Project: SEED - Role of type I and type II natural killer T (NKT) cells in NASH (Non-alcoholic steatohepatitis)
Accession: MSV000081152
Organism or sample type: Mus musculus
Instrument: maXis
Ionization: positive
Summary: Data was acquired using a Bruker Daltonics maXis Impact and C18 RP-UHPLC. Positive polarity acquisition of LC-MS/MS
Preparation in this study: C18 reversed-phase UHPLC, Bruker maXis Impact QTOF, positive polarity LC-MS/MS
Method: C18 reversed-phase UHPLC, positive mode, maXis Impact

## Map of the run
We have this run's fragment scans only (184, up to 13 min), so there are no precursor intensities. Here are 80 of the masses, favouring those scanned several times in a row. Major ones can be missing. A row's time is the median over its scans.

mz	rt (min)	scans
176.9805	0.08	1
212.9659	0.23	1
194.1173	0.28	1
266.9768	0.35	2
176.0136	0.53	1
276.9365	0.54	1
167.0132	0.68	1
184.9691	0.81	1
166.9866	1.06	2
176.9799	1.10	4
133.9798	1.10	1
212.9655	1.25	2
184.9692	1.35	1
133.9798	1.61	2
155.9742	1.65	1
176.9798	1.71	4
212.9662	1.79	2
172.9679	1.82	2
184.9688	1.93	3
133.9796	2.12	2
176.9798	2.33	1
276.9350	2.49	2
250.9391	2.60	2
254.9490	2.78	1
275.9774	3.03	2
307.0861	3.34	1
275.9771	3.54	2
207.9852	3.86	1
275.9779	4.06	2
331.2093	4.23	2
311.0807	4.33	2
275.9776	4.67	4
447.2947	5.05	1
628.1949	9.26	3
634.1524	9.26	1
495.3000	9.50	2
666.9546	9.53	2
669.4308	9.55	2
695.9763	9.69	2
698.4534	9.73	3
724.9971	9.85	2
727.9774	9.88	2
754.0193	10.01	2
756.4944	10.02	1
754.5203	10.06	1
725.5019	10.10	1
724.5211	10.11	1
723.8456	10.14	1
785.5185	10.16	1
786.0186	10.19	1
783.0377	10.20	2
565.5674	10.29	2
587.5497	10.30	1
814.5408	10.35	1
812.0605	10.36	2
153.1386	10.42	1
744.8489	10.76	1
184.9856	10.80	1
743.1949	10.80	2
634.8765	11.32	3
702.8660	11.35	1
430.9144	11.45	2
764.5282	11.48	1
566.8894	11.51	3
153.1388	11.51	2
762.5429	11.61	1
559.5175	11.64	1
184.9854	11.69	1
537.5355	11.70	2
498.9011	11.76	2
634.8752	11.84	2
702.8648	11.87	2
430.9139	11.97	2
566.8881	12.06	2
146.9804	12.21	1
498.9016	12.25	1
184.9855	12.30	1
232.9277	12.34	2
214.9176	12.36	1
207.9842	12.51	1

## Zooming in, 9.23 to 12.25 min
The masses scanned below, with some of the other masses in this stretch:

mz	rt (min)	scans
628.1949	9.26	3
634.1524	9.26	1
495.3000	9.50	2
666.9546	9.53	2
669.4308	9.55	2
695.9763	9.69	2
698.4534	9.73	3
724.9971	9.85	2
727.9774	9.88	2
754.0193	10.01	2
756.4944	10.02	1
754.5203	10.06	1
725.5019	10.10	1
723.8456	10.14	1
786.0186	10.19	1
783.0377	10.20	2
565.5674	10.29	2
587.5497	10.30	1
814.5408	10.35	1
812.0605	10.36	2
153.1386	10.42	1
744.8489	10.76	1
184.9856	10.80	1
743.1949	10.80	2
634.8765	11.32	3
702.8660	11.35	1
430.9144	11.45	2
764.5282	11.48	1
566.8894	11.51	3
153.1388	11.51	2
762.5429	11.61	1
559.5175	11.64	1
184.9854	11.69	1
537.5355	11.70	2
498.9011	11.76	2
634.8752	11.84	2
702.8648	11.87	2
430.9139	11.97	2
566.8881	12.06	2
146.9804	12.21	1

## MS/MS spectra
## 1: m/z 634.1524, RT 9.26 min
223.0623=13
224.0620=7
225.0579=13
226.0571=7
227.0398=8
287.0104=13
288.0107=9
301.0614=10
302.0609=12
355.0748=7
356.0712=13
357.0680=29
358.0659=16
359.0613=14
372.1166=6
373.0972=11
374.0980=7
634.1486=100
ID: Ranked ion formulas (unconfirmed): C30H29NNaO13+, score 0.22.

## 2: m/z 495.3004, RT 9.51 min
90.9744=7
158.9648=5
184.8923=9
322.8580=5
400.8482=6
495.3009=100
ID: Tentative composition C33H39N2O2+. A better scan would help confirm this.

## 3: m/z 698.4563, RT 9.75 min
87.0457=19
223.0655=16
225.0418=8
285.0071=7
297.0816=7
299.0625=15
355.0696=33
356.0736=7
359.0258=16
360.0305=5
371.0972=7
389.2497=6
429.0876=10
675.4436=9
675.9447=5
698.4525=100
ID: Likely siloxane background ion.

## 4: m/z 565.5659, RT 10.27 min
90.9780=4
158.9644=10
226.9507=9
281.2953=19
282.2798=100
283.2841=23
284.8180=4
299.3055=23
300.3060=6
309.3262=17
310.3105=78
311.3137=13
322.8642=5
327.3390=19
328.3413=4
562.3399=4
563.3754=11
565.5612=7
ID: [M+H]+ of C36H72N2O2; probably N-[2-(hexadecanoylamino)ethyl]octadecanamide, CCCCCCCCCCCCCCCCCC(=O)NCCNC(=O)CCCCCCCCCCCCCCC or a near isomer. Likely class: Fatty Acyls.
Annotated peaks:
  m/z 281.2953 C18H37N2+
  m/z 282.2798 C18H36NO+
  m/z 299.3055 C18H39N2O+
  m/z 309.3262 C20H41N2+
  m/z 310.3105 C20H40NO+
  m/z 327.3390 C20H43N2O+
  m/z 565.5612 C36H73N2O2+ precursor

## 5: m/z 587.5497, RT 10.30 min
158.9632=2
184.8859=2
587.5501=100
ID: Appears at about the same time as scan 4, and the two masses fit one molecule, C36H72N2O2, as [M+H]+ there and [M+Na]+ here. Going by this scan only: Likely inorganic or metal-containing ion. A better scan would help confirm this.

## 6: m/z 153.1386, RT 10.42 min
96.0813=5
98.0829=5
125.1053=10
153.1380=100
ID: Ion formula C9H17N2+; adduct and structure open. Likely class: Azepanes.
Annotated peaks:
  m/z 96.0813 C6H10N+
  m/z 153.1380 C9H17N2+ precursor

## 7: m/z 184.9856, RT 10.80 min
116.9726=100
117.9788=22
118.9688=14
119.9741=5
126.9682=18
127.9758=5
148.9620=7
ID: Likely inorganic or metal-containing ion.

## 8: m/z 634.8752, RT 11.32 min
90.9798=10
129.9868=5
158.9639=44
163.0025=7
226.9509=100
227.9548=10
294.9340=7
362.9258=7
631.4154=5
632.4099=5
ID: Likely salt cluster ion.

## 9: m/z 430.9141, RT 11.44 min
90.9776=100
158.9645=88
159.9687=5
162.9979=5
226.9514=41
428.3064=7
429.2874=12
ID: Likely salt cluster ion.

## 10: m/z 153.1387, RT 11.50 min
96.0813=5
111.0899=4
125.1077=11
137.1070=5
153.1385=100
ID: Ion formula C9H17N2+; adduct and structure open.
Annotated peaks:
  m/z 96.0813 C6H10N+
  m/z 125.1077 C7H13N2+
  m/z 137.1070 C8H13N2+
  m/z 153.1385 C9H17N2+ precursor

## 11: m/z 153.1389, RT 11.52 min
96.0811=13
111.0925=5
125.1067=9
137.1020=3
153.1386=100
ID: Ion formula C9H17N2+; adduct and structure open. Likely class: Azepanes.
Annotated peaks:
  m/z 96.0811 C6H10N+
  m/z 111.0925 C6H11N2+
  m/z 125.1067 C7H13N2+
  m/z 153.1386 C9H17N2+ precursor

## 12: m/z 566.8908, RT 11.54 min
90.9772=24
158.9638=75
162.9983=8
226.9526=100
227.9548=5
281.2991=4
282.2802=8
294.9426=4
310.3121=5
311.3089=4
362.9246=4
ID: Likely salt cluster ion.

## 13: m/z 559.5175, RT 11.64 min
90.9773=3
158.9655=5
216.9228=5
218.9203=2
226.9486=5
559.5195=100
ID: Ion formula C34H68N2NaO2+; adduct and structure open. Another ion of the same compound would help confirm this.

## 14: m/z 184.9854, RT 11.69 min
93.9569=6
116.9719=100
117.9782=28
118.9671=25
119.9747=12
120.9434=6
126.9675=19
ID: Likely inorganic or metal-containing ion.

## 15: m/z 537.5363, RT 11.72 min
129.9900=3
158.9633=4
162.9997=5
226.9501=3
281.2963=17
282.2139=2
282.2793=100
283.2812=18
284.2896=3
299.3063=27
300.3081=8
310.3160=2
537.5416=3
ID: Tentatively N-[2-(hexadecanoylamino)ethyl]hexadecanamide, CCCCCCCCCCCCCCCC(=O)NCCNC(=O)CCCCCCCCCCCCCCC or a related isomer (C34H68N2O2, [M+H]+). Likely class: Fatty Acyls. A better scan would help confirm this.
Annotated peaks:
  m/z 281.2963 C18H37N2+
  m/z 282.2793 C18H36NO+
  m/z 299.3063 C18H39N2O+
  m/z 537.5416 C34H69N2O2+ precursor

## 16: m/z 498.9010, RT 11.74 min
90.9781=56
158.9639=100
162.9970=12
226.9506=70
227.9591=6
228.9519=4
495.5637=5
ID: Likely salt cluster ion.

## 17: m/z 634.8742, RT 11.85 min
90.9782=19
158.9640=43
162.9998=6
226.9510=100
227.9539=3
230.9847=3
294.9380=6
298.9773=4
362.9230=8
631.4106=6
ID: Likely salt cluster ion.

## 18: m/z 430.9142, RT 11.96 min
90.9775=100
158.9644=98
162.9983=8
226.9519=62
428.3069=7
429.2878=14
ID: Likely salt cluster ion.

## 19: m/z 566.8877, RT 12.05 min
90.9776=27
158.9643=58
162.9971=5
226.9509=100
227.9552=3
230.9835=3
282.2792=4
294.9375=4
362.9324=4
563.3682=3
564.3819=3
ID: Likely salt cluster ion.

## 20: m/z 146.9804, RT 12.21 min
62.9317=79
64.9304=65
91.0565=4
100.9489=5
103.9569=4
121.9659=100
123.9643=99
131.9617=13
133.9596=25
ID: Likely inorganic or metal-containing ion.

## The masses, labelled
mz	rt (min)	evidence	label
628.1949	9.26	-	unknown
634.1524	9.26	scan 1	unknown
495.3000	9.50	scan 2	tentatively C33H39N2O2+
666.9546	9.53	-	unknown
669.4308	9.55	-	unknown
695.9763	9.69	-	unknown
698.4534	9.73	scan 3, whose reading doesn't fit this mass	unknown
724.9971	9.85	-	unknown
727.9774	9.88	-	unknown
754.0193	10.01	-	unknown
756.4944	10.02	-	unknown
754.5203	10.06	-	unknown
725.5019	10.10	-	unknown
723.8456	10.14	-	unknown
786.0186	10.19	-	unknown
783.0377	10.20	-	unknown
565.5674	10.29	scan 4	likely N-[2-(hexadecanoylamino)ethyl]octadecanamide or an isomer, C36H72N2O2 [M+H]+, usually a lab contaminant
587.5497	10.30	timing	probably [M+Na]+ of the molecule that gives 565.5674 (likely N-[2-(hexadecanoylamino)ethyl]octadecanamide or an isomer), usually a lab contaminant
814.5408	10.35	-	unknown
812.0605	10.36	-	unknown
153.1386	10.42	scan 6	C9H17N2+
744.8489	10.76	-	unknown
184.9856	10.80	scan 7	probably an inorganic or metal-containing ion
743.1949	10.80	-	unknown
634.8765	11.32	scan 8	probably a salt cluster ion
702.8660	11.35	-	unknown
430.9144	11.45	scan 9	probably a salt cluster ion
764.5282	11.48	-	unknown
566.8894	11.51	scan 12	probably a salt cluster ion
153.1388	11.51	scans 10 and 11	C9H17N2+
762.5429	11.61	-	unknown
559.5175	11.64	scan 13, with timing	probably [M+Na]+ of the molecule that gives 537.5355 (tentatively N-[2-(hexadecanoylamino)ethyl]hexadecanamide or an isomer), usually a lab contaminant
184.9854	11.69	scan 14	probably an inorganic or metal-containing ion
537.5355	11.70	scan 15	tentatively N-[2-(hexadecanoylamino)ethyl]hexadecanamide or an isomer, C34H68N2O2 [M+H]+, usually a lab contaminant
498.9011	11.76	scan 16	probably a salt cluster ion
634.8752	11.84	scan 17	probably a salt cluster ion
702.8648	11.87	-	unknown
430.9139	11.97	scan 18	probably a salt cluster ion
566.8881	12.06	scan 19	probably a salt cluster ion
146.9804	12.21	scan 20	probably an inorganic or metal-containing ion

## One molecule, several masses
- At 10.29 min, 2 masses probably come from one molecule, likely N-[2-(hexadecanoylamino)ethyl]octadecanamide or an isomer (C36H72N2O2), usually a lab contaminant: 565.5674 [M+H]+ and 587.5497 [M+Na]+.
- At 11.70 min, 2 masses probably come from one molecule, tentatively N-[2-(hexadecanoylamino)ethyl]hexadecanamide or an isomer (C34H68N2O2), usually a lab contaminant: 537.5355 [M+H]+ and 559.5175 [M+Na]+.